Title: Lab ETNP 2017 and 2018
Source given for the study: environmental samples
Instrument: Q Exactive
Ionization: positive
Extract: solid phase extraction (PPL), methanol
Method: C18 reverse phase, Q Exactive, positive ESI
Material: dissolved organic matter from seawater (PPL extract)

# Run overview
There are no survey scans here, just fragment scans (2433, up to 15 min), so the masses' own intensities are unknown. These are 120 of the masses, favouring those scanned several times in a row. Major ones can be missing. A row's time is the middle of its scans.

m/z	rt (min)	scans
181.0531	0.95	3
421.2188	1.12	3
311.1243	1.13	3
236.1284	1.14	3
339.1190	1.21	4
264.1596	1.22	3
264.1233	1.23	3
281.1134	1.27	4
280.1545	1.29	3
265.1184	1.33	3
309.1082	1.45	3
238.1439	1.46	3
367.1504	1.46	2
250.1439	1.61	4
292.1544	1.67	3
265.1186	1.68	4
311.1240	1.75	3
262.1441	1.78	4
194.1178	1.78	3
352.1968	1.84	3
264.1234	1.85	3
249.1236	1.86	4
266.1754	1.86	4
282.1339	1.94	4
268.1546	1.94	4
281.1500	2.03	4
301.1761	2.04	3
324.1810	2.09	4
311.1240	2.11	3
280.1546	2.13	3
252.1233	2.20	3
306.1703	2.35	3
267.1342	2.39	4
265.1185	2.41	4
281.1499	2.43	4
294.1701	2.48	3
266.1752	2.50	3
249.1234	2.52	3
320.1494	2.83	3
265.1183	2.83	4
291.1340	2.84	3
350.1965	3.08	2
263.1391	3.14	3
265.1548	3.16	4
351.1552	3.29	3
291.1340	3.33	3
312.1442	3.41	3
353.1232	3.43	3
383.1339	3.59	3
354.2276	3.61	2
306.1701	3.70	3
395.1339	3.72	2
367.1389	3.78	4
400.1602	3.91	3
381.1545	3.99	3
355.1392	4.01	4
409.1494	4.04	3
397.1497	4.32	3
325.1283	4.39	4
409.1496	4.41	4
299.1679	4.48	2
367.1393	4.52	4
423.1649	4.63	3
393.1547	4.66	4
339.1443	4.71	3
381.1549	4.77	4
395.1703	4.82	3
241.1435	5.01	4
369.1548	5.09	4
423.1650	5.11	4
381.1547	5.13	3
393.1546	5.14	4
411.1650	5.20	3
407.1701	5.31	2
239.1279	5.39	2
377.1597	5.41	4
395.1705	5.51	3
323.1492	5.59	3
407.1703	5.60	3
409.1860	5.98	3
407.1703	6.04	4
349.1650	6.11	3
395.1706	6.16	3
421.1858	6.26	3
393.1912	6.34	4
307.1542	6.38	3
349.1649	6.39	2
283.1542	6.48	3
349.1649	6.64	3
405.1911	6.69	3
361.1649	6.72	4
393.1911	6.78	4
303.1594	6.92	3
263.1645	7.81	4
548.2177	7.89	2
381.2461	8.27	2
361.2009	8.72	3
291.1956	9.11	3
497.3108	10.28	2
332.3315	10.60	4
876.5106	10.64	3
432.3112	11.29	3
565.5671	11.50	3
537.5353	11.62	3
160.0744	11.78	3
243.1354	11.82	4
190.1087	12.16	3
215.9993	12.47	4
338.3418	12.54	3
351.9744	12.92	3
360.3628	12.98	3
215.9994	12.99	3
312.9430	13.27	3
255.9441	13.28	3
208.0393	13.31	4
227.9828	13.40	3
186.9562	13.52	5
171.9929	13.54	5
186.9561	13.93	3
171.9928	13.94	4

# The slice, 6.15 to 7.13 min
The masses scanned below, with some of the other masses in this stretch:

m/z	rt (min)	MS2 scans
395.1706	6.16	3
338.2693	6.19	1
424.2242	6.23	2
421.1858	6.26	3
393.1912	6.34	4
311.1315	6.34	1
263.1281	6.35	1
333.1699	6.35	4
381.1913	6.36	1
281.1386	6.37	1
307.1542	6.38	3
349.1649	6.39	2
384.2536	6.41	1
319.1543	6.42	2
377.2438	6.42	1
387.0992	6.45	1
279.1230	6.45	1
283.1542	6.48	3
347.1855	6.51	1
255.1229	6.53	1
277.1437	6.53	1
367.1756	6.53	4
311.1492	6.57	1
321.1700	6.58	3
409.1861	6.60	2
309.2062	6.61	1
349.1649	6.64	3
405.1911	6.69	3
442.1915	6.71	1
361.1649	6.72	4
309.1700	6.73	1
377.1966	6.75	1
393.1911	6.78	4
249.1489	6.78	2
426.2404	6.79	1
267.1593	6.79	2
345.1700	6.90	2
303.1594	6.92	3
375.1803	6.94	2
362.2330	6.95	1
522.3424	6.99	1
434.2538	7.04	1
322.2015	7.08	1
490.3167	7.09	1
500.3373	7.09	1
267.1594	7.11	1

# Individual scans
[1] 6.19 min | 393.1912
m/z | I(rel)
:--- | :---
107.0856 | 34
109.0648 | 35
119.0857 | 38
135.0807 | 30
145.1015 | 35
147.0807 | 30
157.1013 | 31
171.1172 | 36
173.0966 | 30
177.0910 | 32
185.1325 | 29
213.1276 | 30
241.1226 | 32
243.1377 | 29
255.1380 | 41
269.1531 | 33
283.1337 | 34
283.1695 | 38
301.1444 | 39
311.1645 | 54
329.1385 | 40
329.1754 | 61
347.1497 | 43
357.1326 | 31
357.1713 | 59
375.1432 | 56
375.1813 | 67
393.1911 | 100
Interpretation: Ion C21H29O7+, likely [M+H]+ of C21H28O7; structure open. Class: Prenol lipids.
Fragment ions:
107.0856 = C8H11+
109.0648 = C7H9O+
119.0857 = C9H11+
135.0807 = C9H11O+
147.0807 = C10H11O+
157.1013 = C12H13+
171.1172 = C13H15+
173.0966 = C12H13O+
177.0910 = C11H13O2+
185.1325 = C14H17+
213.1276 = C15H17O+ (loss of C6H12O6)
241.1226 = C16H17O2+ (loss of C5H12O5)
243.1377 = C16H19O2+ (loss of C5H10O5)
255.1380 = C17H19O2+ (loss of C4H10O5)
269.1531 = C18H21O2+ (loss of C3H8O5)
283.1337 = C18H19O3+
283.1695 = C19H23O2+ (loss of C2H6O5)
301.1444 = C18H21O4+ (loss of C3H8O3)
311.1645 = C20H23O3+
329.1385 = C19H21O5+
329.1754 = C20H25O4+ (loss of CH2O2 + H2O)
347.1497 = C19H23O6+ (loss of C2H6O)
357.1713 = C21H25O5+ (loss of 2 H2O)
375.1813 = C21H27O6+ (loss of H2O)
393.1911 = C21H29O7+ (precursor)

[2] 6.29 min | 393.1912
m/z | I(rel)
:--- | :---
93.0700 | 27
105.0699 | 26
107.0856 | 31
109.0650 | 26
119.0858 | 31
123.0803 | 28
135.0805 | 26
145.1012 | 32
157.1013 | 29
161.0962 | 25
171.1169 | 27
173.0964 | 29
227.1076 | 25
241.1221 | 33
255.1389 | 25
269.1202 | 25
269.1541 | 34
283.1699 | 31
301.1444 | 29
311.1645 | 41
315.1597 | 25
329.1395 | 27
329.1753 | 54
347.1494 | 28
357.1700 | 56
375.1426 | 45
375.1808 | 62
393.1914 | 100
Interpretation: Ion C21H29O7+, likely [M+H]+ of C21H28O7; structure open. Class: Prenol lipids.
Fragment ions:
93.0700 = C7H9+
105.0699 = C8H9+
107.0856 = C8H11+
109.0650 = C7H9O+
119.0858 = C9H11+
123.0803 = C8H11O+
135.0805 = C9H11O+
157.1013 = C12H13+
161.0962 = C11H13O+
171.1169 = C13H15+
173.0964 = C12H13O+
227.1076 = C15H15O2+ (loss of C6H14O5)
241.1221 = C16H17O2+ (loss of C5H12O5)
255.1389 = C17H19O2+ (loss of C4H10O5)
269.1541 = C18H21O2+ (loss of C3H8O5)
283.1699 = C19H23O2+ (loss of C2H6O5)
301.1444 = C18H21O4+ (loss of C3H8O3)
311.1645 = C20H23O3+
315.1597 = C19H23O4+ (loss of C2H6O3)
329.1395 = C19H21O5+
329.1753 = C20H25O4+ (loss of CH2O2 + H2O)
347.1494 = C19H23O6+ (loss of C2H6O)
357.1700 = C21H25O5+ (loss of 2 H2O)
375.1808 = C21H27O6+ (loss of H2O)
393.1914 = C21H29O7+ (precursor)

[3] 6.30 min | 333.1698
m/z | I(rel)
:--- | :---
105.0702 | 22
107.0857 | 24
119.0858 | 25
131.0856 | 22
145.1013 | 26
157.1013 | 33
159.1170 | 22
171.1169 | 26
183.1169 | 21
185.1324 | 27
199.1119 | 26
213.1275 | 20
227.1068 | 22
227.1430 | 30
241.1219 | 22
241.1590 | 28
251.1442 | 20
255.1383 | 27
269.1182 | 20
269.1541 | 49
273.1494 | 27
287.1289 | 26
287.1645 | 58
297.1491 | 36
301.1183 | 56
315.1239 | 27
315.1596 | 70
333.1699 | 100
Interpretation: Ion formula C19H25O5+; adduct and structure open.
Fragment ions:
105.0702 = C8H9+
107.0857 = C8H11+
119.0858 = C9H11+
131.0856 = C10H11+
157.1013 = C12H13+ (loss of C7H12O5)
159.1170 = C12H15+ (loss of C7H10O5)
171.1169 = C13H15+ (loss of C6H10O5)
183.1169 = C14H15+ (loss of C5H10O5)
185.1324 = C14H17+ (loss of C5H8O5)
199.1119 = C14H15O+ (loss of C5H10O4)
213.1275 = C15H17O+ (loss of C4H8O4)
227.1068 = C15H15O2+ (loss of C4H10O3)
227.1430 = C16H19O+ (loss of C3H6O4)
241.1219 = C16H17O2+ (loss of C3H8O3)
241.1590 = C17H21O+ (loss of C2H4O4)
251.1442 = C18H19O+
255.1383 = C17H19O2+ (loss of C2H6O3)
269.1182 = C17H17O3+
269.1541 = C18H21O2+ (loss of CH2O2 + H2O)
273.1494 = C17H21O3+ (loss of C2H4O2)
287.1289 = C17H19O4+ (loss of C2H6O)
287.1645 = C18H23O3+ (loss of CH2O2)
297.1491 = C19H21O3+ (loss of 2 H2O)
315.1596 = C19H23O4+ (loss of H2O)
333.1699 = C19H25O5+ (precursor)

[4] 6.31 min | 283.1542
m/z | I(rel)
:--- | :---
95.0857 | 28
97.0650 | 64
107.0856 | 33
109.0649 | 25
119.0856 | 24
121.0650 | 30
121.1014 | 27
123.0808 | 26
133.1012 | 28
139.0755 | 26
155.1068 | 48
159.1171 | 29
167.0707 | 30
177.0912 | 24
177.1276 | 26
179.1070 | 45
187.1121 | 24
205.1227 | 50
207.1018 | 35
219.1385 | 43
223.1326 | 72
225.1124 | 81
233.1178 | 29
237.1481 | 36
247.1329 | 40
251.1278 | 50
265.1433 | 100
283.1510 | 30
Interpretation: Ion formula C15H23O5+; adduct and structure open.
Fragment ions:
95.0857 = C7H11+ (loss of C8H12O5)
97.0650 = C6H9O+ (loss of C9H14O4)
107.0856 = C8H11+ (loss of C7H12O5)
109.0649 = C7H9O+ (loss of C8H14O4)
119.0856 = C9H11+ (loss of C6H12O5)
121.0650 = C8H9O+ (loss of C7H14O4)
123.0808 = C8H11O+ (loss of C7H12O4)
139.0755 = C8H11O2+ (loss of C7H12O3)
155.1068 = C9H15O2+ (loss of C6H8O3)
159.1171 = C12H15+ (loss of C3H8O5)
167.0707 = C9H11O3+ (loss of C6H12O2)
177.0912 = C11H13O2+ (loss of C4H10O3)
177.1276 = C12H17O+ (loss of C3H6O4)
179.1070 = C11H15O2+ (loss of C4H8O3)
187.1121 = C13H15O+
205.1227 = C13H17O2+ (loss of C2H6O3)
207.1018 = C12H15O3+ (loss of C3H8O2)
219.1385 = C14H19O2+ (loss of CH2O2 + H2O)
223.1326 = C13H19O3+ (loss of C2H4O2)
225.1124 = C12H17O4+ (loss of C3H6O)
233.1178 = C14H17O3+
237.1481 = C14H21O3+ (loss of CH2O2)
247.1329 = C15H19O3+ (loss of 2 H2O)
251.1278 = C14H19O4+ (loss of CH4O)
265.1433 = C15H21O4+ (loss of H2O)
283.1510 = C15H23O5+ (precursor)

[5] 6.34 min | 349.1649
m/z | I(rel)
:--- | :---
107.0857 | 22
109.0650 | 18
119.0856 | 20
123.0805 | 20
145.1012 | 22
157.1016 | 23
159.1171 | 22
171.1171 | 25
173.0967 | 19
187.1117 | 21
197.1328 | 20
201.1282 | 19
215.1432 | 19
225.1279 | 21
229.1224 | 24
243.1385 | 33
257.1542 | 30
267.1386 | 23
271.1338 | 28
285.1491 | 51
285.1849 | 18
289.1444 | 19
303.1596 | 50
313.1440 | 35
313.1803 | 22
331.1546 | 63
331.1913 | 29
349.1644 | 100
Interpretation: Ion formula C19H25O6+; adduct and structure open.
Fragment ions:
107.0857 = C8H11+
109.0650 = C7H9O+
119.0856 = C9H11+
123.0805 = C8H11O+
157.1016 = C12H13+ (loss of C7H12O6)
159.1171 = C12H15+ (loss of C7H10O6)
171.1171 = C13H15+ (loss of C6H10O6)
173.0967 = C12H13O+ (loss of C7H12O5)
187.1117 = C13H15O+ (loss of C6H10O5)
197.1328 = C15H17+ (loss of C4H8O6)
201.1282 = C14H17O+ (loss of C5H8O5)
215.1432 = C15H19O+ (loss of C4H6O5)
225.1279 = C16H17O+ (loss of C3H8O5)
229.1224 = C15H17O2+ (loss of C4H8O4)
243.1385 = C16H19O2+ (loss of C3H6O4)
257.1542 = C17H21O2+ (loss of C2H4O4)
267.1386 = C18H19O2+
271.1338 = C17H19O3+ (loss of C2H6O3)
285.1491 = C18H21O3+ (loss of CH2O2 + H2O)
289.1444 = C17H21O4+ (loss of C2H4O2)
303.1596 = C18H23O4+ (loss of CH2O2)
313.1440 = C19H21O4+ (loss of 2 H2O)
331.1546 = C19H23O5+ (loss of H2O)
349.1644 = C19H25O6+ (precursor)

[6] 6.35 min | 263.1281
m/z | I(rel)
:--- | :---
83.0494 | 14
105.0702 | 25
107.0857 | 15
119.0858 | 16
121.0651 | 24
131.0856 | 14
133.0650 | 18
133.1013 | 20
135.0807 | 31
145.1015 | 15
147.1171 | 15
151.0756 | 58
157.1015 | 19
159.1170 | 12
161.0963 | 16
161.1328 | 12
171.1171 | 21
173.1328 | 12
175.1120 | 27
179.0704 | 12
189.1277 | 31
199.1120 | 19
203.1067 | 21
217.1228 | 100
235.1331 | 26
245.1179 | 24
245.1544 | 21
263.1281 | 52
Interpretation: Ion formula C15H19O4+; adduct and structure open.
Fragment ions:
83.0494 = C5H7O+ (loss of C10H12O3)
105.0702 = C8H9+ (loss of C7H10O4)
107.0857 = C8H11+ (loss of C7H8O4)
119.0858 = C9H11+ (loss of C6H8O4)
121.0651 = C8H9O+ (loss of C7H10O3)
131.0856 = C10H11+ (loss of C5H8O4)
133.0650 = C9H9O+ (loss of C6H10O3)
135.0807 = C9H11O+ (loss of C6H8O3)
147.1171 = C11H15+ (loss of C4H4O4)
151.0756 = C9H11O2+ (loss of C6H8O2)
157.1015 = C12H13+ (loss of C3H6O4)
159.1170 = C12H15+ (loss of C3H4O4)
161.0963 = C11H13O+ (loss of C4H6O3)
161.1328 = C12H17+ (loss of C3H2O4)
171.1171 = C13H15+ (loss of C2H4O4)
173.1328 = C13H17+ (loss of C2H2O4)
175.1120 = C12H15O+ (loss of C3H4O3)
179.0704 = C10H11O3+ (loss of C5H8O)
189.1277 = C13H17O+ (loss of C2H2O3)
199.1120 = C14H15O+ (loss of CH2O2 + H2O)
203.1067 = C13H15O2+ (loss of C2H4O2)
217.1228 = C14H17O2+ (loss of CH2O2)
235.1331 = C14H19O3+ (loss of CO)
245.1179 = C15H17O3+ (loss of H2O)
263.1281 = C15H19O4+ (precursor)

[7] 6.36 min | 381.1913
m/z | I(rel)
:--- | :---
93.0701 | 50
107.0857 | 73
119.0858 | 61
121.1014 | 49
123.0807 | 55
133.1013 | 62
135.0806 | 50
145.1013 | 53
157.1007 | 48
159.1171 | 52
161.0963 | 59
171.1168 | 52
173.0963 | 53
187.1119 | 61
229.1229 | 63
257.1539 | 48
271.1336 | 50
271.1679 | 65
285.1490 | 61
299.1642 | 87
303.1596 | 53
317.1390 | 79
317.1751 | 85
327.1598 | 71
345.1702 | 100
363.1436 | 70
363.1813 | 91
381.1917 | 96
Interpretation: Ion C20H29O7+, likely [M+H]+ of C20H28O7; structure open.
Fragment ions:
93.0701 = C7H9+
107.0857 = C8H11+
119.0858 = C9H11+
123.0807 = C8H11O+
135.0806 = C9H11O+
157.1007 = C12H13+
159.1171 = C12H15+
161.0963 = C11H13O+
171.1168 = C13H15+
173.0963 = C12H13O+
187.1119 = C13H15O+ (loss of C7H14O6)
229.1229 = C15H17O2+ (loss of C5H12O5)
257.1539 = C17H21O2+ (loss of C3H8O5)
271.1336 = C17H19O3+
285.1490 = C18H21O3+
299.1642 = C19H23O3+
303.1596 = C18H23O4+ (loss of C2H6O3)
317.1390 = C18H21O5+
317.1751 = C19H25O4+ (loss of CH2O2 + H2O)
327.1598 = C20H23O4+ (loss of 3 H2O)
345.1702 = C20H25O5+ (loss of 2 H2O)
363.1813 = C20H27O6+ (loss of H2O)
381.1917 = C20H29O7+ (precursor)

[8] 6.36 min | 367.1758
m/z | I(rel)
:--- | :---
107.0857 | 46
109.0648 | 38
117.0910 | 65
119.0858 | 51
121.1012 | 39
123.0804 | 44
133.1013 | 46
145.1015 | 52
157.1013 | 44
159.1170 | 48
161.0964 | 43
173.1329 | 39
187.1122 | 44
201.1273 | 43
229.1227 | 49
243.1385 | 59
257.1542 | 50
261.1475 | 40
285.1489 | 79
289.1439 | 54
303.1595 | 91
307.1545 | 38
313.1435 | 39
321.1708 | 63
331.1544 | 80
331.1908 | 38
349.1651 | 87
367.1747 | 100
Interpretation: Ion C19H27O7+, likely [M+H]+ of C19H26O7; structure open.
Fragment ions:
107.0857 = C8H11+
109.0648 = C7H9O+
117.0910 = C6H13O2+
119.0858 = C9H11+
123.0804 = C8H11O+
157.1013 = C12H13+
159.1170 = C12H15+
161.0964 = C11H13O+
173.1329 = C13H17+ (loss of C6H10O7)
187.1122 = C13H15O+ (loss of C6H12O6)
201.1273 = C14H17O+ (loss of C5H10O6)
229.1227 = C15H17O2+ (loss of C4H10O5)
243.1385 = C16H19O2+ (loss of C3H8O5)
257.1542 = C17H21O2+ (loss of C2H6O5)
285.1489 = C18H21O3+
289.1439 = C17H21O4+ (loss of C2H6O3)
303.1595 = C18H23O4+ (loss of CH2O2 + H2O)
307.1545 = C17H23O5+ (loss of C2H4O2)
313.1435 = C19H21O4+ (loss of 3 H2O)
321.1708 = C18H25O5+ (loss of CH2O2)
331.1544 = C19H23O5+ (loss of 2 H2O)
349.1651 = C19H25O6+ (loss of H2O)
367.1747 = C19H27O7+ (precursor)

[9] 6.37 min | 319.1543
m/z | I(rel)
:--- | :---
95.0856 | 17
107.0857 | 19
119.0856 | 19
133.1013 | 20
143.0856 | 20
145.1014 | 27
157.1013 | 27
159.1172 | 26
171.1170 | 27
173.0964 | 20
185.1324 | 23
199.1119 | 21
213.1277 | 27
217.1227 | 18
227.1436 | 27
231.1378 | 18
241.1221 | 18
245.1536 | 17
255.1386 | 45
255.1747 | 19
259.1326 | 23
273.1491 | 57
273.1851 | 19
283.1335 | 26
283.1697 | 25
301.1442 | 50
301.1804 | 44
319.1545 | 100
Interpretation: Ion formula C18H23O5+; adduct and structure open.
Fragment ions:
95.0856 = C7H11+
107.0857 = C8H11+
119.0856 = C9H11+
143.0856 = C11H11+ (loss of C7H12O5)
157.1013 = C12H13+ (loss of C6H10O5)
159.1172 = C12H15+ (loss of C6H8O5)
171.1170 = C13H15+ (loss of C5H8O5)
173.0964 = C12H13O+ (loss of C6H10O4)
185.1324 = C14H17+ (loss of C4H6O5)
199.1119 = C14H15O+ (loss of C4H8O4)
213.1277 = C15H17O+ (loss of C3H6O4)
217.1227 = C14H17O2+ (loss of C4H6O3)
227.1436 = C16H19O+ (loss of C2H4O4)
231.1378 = C15H19O2+ (loss of C3H4O3)
241.1221 = C16H17O2+ (loss of C2H6O3)
245.1536 = C16H21O2+ (loss of C2H2O3)
255.1386 = C17H19O2+ (loss of CH2O2 + H2O)
259.1326 = C16H19O3+ (loss of C2H4O2)
273.1491 = C17H21O3+ (loss of CH2O2)
283.1335 = C18H19O3+ (loss of 2 H2O)
301.1442 = C18H21O4+ (loss of H2O)
319.1545 = C18H23O5+ (precursor)

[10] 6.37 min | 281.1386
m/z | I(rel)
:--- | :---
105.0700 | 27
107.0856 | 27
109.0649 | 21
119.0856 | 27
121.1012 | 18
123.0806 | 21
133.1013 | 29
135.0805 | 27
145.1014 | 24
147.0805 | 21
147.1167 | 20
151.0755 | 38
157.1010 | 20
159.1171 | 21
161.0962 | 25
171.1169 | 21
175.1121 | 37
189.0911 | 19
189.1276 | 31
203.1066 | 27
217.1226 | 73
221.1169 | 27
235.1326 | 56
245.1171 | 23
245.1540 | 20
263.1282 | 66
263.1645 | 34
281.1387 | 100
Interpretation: Ion C15H21O5+, likely [M+H]+ of C15H20O5; structure open.
Fragment ions:
105.0700 = C8H9+ (loss of C7H12O5)
107.0856 = C8H11+ (loss of C7H10O5)
109.0649 = C7H9O+ (loss of C8H12O4)
119.0856 = C9H11+ (loss of C6H10O5)
123.0806 = C8H11O+ (loss of C7H10O4)
135.0805 = C9H11O+ (loss of C6H10O4)
147.0805 = C10H11O+ (loss of C5H10O4)
147.1167 = C11H15+ (loss of C4H6O5)
151.0755 = C9H11O2+ (loss of C6H10O3)
157.1010 = C12H13+ (loss of C3H8O5)
159.1171 = C12H15+ (loss of C3H6O5)
161.0962 = C11H13O+ (loss of C4H8O4)
171.1169 = C13H15+ (loss of C2H6O5)
175.1121 = C12H15O+ (loss of C3H6O4)
189.0911 = C12H13O2+ (loss of C3H8O3)
189.1276 = C13H17O+ (loss of C2H4O4)
203.1066 = C13H15O2+ (loss of C2H6O3)
217.1226 = C14H17O2+ (loss of CH2O2 + H2O)
221.1169 = C13H17O3+ (loss of C2H4O2)
235.1326 = C14H19O3+ (loss of CH2O2)
245.1171 = C15H17O3+ (loss of 2 H2O)
263.1282 = C15H19O4+ (loss of H2O)
281.1387 = C15H21O5+ (precursor)

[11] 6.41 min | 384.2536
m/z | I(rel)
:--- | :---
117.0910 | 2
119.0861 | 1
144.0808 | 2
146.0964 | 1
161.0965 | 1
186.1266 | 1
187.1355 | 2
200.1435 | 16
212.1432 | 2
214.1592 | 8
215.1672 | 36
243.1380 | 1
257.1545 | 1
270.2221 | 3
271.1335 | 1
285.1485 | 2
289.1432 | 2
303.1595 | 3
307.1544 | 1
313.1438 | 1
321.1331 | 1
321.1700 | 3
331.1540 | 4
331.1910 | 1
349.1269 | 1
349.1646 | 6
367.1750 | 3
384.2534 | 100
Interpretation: Ion formula C24H34NO3+; adduct and structure open.
Fragment ions:
117.0910 = C6H13O2+
144.0808 = C10H10N+
200.1435 = C14H18N+ (loss of C10H16O3)
212.1432 = C15H18N+ (loss of C9H16O3)
214.1592 = C15H20N+ (loss of C9H14O3)
215.1672 = C15H21N+•
270.2221 = C19H28N+ (loss of C5H6O3)
285.1485 = C18H21O3+ (loss of C6H13N)
384.2534 = C24H34NO3+ (precursor)

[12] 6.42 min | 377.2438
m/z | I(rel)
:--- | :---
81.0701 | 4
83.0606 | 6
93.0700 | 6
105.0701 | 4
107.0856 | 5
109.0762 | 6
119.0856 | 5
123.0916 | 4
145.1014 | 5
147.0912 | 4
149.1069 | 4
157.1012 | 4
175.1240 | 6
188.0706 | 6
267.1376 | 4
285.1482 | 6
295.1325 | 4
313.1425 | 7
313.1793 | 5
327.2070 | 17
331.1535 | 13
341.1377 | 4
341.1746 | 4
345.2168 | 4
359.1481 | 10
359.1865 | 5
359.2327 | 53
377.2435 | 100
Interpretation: Ion C21H33N2O4+, likely [M+H]+ of C21H32N2O4; structure open.
Fragment ions:
81.0701 = C6H9+
83.0606 = C4H7N2+
93.0700 = C7H9+
105.0701 = C8H9+
107.0856 = C8H11+
109.0762 = C6H9N2+
119.0856 = C9H11+
123.0916 = C7H11N2+
147.0912 = C9H11N2+
149.1069 = C9H13N2+
157.1012 = C12H13+
175.1240 = C11H15N2+
188.0706 = C11H10NO2+ (loss of C10H23NO2)
267.1376 = C18H19O2+
285.1482 = C18H21O3+
313.1793 = C20H25O3+
327.2070 = C20H27N2O2+
345.2168 = C20H29N2O3+ (loss of CH4O)
359.2327 = C21H31N2O3+ (loss of H2O)
377.2435 = C21H33N2O4+ (precursor)

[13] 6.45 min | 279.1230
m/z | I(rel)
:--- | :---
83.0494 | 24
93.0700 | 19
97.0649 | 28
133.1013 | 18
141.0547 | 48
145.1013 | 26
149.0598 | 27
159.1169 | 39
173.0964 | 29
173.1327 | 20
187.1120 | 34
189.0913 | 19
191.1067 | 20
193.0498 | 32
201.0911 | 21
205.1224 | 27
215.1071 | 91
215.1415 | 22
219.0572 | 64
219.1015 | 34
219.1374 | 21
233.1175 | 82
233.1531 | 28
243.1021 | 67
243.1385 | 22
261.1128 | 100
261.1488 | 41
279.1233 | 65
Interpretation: Ion formula C15H19O5+; adduct and structure open.
Fragment ions:
83.0494 = C5H7O+ (loss of C10H12O4)
93.0700 = C7H9+ (loss of C8H10O5)
97.0649 = C6H9O+ (loss of C9H10O4)
141.0547 = C7H9O3+ (loss of C8H10O2)
149.0598 = C9H9O2+ (loss of C6H10O3)
159.1169 = C12H15+ (loss of C3H4O5)
173.0964 = C12H13O+ (loss of C3H6O4)
173.1327 = C13H17+ (loss of C2H2O5)
187.1120 = C13H15O+ (loss of C2H4O4)
189.0913 = C12H13O2+ (loss of C3H6O3)
191.1067 = C12H15O2+ (loss of C3H4O3)
193.0498 = C10H9O4+ (loss of C5H10O)
201.0911 = C13H13O2+ (loss of C2H6O3)
205.1224 = C13H17O2+ (loss of C2H2O3)
215.1071 = C14H15O2+ (loss of CH2O2 + H2O)
219.1015 = C13H15O3+ (loss of C2H4O2)
233.1175 = C14H17O3+ (loss of CH2O2)
243.1021 = C15H15O3+ (loss of 2 H2O)
261.1128 = C15H17O4+ (loss of H2O)
279.1233 = C15H19O5+ (precursor)

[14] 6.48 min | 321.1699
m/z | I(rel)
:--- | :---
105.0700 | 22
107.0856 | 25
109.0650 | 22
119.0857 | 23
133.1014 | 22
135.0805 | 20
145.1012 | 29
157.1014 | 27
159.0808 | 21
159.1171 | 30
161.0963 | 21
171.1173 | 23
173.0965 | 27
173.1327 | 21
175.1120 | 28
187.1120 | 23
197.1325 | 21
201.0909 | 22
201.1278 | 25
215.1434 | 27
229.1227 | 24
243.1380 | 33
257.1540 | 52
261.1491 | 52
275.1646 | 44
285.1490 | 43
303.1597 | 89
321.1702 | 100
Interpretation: Ion formula C18H25O5+; adduct and structure open.
Fragment ions:
105.0700 = C8H9+
107.0856 = C8H11+
109.0650 = C7H9O+
119.0857 = C9H11+
135.0805 = C9H11O+ (loss of C9H14O4)
157.1014 = C12H13+ (loss of C6H12O5)
159.0808 = C11H11O+ (loss of C7H14O4)
159.1171 = C12H15+ (loss of C6H10O5)
161.0963 = C11H13O+ (loss of C7H12O4)
171.1173 = C13H15+ (loss of C5H10O5)
173.0965 = C12H13O+ (loss of C6H12O4)
173.1327 = C13H17+ (loss of C5H8O5)
175.1120 = C12H15O+ (loss of C6H10O4)
187.1120 = C13H15O+ (loss of C5H10O4)
197.1325 = C15H17+ (loss of C3H8O5)
201.0909 = C13H13O2+ (loss of C5H12O3)
201.1278 = C14H17O+ (loss of C4H8O4)
215.1434 = C15H19O+ (loss of C3H6O4)
229.1227 = C15H17O2+ (loss of C3H8O3)
243.1380 = C16H19O2+ (loss of C2H6O3)
257.1540 = C17H21O2+ (loss of CH2O2 + H2O)
261.1491 = C16H21O3+ (loss of C2H4O2)
275.1646 = C17H23O3+ (loss of CH2O2)
285.1490 = C18H21O3+ (loss of 2 H2O)
303.1597 = C18H23O4+ (loss of H2O)
321.1702 = C18H25O5+ (precursor)

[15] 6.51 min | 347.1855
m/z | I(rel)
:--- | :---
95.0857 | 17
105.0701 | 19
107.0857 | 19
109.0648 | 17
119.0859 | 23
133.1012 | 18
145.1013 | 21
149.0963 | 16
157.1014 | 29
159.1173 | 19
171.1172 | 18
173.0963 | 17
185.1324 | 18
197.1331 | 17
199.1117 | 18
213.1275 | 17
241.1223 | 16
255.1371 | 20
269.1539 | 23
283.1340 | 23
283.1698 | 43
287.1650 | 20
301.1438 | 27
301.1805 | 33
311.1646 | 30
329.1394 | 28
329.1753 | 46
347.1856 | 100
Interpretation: Ion formula C20H27O5+; adduct and structure open.
Fragment ions:
95.0857 = C7H11+
105.0701 = C8H9+
107.0857 = C8H11+
109.0648 = C7H9O+
119.0859 = C9H11+
149.0963 = C10H13O+ (loss of C10H14O4)
157.1014 = C12H13+ (loss of C8H14O5)
159.1173 = C12H15+ (loss of C8H12O5)
171.1172 = C13H15+ (loss of C7H12O5)
173.0963 = C12H13O+ (loss of C8H14O4)
185.1324 = C14H17+ (loss of C6H10O5)
197.1331 = C15H17+ (loss of C5H10O5)
199.1117 = C14H15O+ (loss of C6H12O4)
213.1275 = C15H17O+ (loss of C5H10O4)
241.1223 = C16H17O2+ (loss of C4H10O3)
269.1539 = C18H21O2+ (loss of C2H6O3)
283.1340 = C18H19O3+
283.1698 = C19H23O2+ (loss of CH2O2 + H2O)
287.1650 = C18H23O3+ (loss of C2H4O2)
301.1438 = C18H21O4+ (loss of C2H6O)
301.1805 = C19H25O3+ (loss of CH2O2)
311.1646 = C20H23O3+ (loss of 2 H2O)
329.1753 = C20H25O4+ (loss of H2O)
347.1856 = C20H27O5+ (precursor)

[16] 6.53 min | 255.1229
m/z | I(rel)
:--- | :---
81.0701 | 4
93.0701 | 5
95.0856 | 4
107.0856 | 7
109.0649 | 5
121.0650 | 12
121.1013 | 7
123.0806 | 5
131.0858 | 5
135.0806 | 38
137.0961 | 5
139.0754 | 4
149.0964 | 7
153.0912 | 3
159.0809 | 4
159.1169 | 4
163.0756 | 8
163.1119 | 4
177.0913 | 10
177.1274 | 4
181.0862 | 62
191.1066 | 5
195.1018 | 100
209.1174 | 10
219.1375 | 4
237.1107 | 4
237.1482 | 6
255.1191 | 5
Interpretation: Ion C13H19O5+, likely [M+H]+ of C13H18O5; structure open.
Fragment ions:
81.0701 = C6H9+ (loss of C7H10O5)
93.0701 = C7H9+ (loss of C6H10O5)
95.0856 = C7H11+ (loss of C6H8O5)
107.0856 = C8H11+ (loss of C5H8O5)
109.0649 = C7H9O+ (loss of C6H10O4)
121.0650 = C8H9O+ (loss of C5H10O4)
123.0806 = C8H11O+ (loss of C5H8O4)
131.0858 = C10H11+ (loss of C3H8O5)
135.0806 = C9H11O+ (loss of C4H8O4)
137.0961 = C9H13O+ (loss of C4H6O4)
149.0964 = C10H13O+ (loss of C3H6O4)
159.0809 = C11H11O+
163.0756 = C10H11O2+ (loss of C3H8O3)
177.0913 = C11H13O2+ (loss of C2H6O3)
177.1274 = C12H17O+ (loss of CH2O4)
181.0862 = C10H13O3+ (loss of C3H6O2)
191.1066 = C12H15O2+ (loss of CH2O2 + H2O)
195.1018 = C11H15O3+ (loss of C2H4O2)
209.1174 = C12H17O3+ (loss of CH2O2)

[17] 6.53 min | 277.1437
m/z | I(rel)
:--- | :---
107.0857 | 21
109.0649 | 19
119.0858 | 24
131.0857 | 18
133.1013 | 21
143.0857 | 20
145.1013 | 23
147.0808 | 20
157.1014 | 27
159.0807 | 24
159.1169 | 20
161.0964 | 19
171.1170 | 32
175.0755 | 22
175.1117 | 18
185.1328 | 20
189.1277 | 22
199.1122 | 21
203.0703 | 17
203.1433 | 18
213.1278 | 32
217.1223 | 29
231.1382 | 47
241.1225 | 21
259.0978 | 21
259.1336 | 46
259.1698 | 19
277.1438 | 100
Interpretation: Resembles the [M+H]+ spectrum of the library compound (CC(C(=O)O)=C1CCC2(C)CCC(=O)C(C)C2C1=O, m/z 265.1434); the precursor differs by +C. (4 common, 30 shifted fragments) That gives C16H20O4 ([M+H]+). The scaffold is a hypothesis.
Fragment ions:
107.0857 = C8H11+ (loss of C8H10O4)
109.0649 = C7H9O+ (loss of C9H12O3)
119.0858 = C9H11+ (loss of C7H10O4)
131.0857 = C10H11+ (loss of C6H10O4)
143.0857 = C11H11+ (loss of C5H10O4)
147.0808 = C10H11O+ (loss of C6H10O3)
157.1014 = C12H13+ (loss of C4H8O4)
159.0807 = C11H11O+ (loss of C5H10O3)
159.1169 = C12H15+ (loss of C4H6O4)
161.0964 = C11H13O+ (loss of C5H8O3)
171.1170 = C13H15+ (loss of C3H6O4)
175.1117 = C12H15O+ (loss of C4H6O3)
185.1328 = C14H17+ (loss of C2H4O4)
189.1277 = C13H17O+ (loss of C3H4O3)
203.1433 = C14H19O+ (loss of C2H2O3)
213.1278 = C15H17O+ (loss of CH2O2 + H2O)
217.1223 = C14H17O2+ (loss of C2H4O2)
231.1382 = C15H19O2+ (loss of CH2O2)
241.1225 = C16H17O2+ (loss of 2 H2O)
259.1336 = C16H19O3+ (loss of H2O)
277.1438 = C16H21O4+ (precursor)

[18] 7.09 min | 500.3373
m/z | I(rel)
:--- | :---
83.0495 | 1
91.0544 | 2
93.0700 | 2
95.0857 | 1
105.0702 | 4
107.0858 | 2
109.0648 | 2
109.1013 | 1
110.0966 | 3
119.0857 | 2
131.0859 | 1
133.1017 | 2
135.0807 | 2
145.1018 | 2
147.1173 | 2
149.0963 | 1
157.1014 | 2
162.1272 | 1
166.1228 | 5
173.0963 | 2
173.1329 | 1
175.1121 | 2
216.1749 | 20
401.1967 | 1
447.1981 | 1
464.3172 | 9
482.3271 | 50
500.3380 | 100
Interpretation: Ion formula C30H46NO5+; adduct and structure open.
Fragment ions:
105.0702 = C8H9+
107.0858 = C8H11+
110.0966 = C7H12N+
147.1173 = C11H15+
157.1014 = C12H13+
166.1228 = C10H16NO+
216.1749 = C15H22N+
464.3172 = C30H42NO3+ (loss of 2 H2O)
482.3271 = C30H44NO4+ (loss of H2O)
500.3380 = C30H46NO5+ (precursor)

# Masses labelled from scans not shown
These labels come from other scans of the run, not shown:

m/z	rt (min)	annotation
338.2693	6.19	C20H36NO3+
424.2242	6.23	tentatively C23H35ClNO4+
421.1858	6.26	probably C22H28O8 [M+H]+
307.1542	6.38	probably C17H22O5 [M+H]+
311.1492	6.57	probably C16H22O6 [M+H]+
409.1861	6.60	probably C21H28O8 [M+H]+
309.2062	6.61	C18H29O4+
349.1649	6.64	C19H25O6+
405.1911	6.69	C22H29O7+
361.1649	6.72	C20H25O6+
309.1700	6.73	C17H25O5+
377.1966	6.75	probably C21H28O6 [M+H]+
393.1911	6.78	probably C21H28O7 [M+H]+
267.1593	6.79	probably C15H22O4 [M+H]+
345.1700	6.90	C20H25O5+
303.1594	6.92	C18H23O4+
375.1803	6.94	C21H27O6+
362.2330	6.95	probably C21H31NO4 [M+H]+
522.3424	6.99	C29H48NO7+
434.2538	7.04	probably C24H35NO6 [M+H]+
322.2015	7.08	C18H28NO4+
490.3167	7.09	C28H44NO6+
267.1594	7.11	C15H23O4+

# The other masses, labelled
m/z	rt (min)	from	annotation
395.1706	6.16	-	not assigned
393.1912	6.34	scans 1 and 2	probably C21H28O7 [M+H]+
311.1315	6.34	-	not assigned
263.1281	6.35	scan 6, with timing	probably [M+H-H2O]+ of the molecule that gives 281.1386 (C15H20O5)
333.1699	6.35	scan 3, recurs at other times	C19H25O5+ (perhaps background, or a peak's tail)
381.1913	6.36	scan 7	probably C20H28O7 [M+H]+
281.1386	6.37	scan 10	probably C15H20O5 [M+H]+
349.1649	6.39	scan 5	C19H25O6+
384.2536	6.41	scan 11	C24H34NO3+
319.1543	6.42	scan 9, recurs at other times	C18H23O5+ (perhaps background, or a peak's tail)
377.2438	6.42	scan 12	probably C21H32N2O4 [M+H]+
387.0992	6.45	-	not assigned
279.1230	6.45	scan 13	C15H19O5+
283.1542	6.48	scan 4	C15H23O5+
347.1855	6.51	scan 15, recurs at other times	C20H27O5+ (perhaps background, or a peak's tail)
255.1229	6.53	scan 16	probably C13H18O5 [M+H]+
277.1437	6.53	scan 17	probably C16H20O4 [M+H]+
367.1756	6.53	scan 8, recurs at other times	probably C19H26O7 [M+H]+ (perhaps background, or a peak's tail)
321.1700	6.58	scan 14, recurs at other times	C18H25O5+ (perhaps background, or a peak's tail)
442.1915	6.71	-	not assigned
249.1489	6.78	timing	probably [M+H-H2O]+ of the molecule that gives 267.1593 (C15H22O4)
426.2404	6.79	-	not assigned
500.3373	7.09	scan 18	C30H46NO5+

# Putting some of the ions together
- At 6.37 min, 2 masses probably come from one molecule, C15H20O5: 281.1386 [M+H]+ and 263.1281 [M+H-H2O]+.
- At 6.79 min, 2 masses probably come from one molecule, C15H22O4: 267.1593 [M+H]+ and 249.1489 [M+H-H2O]+.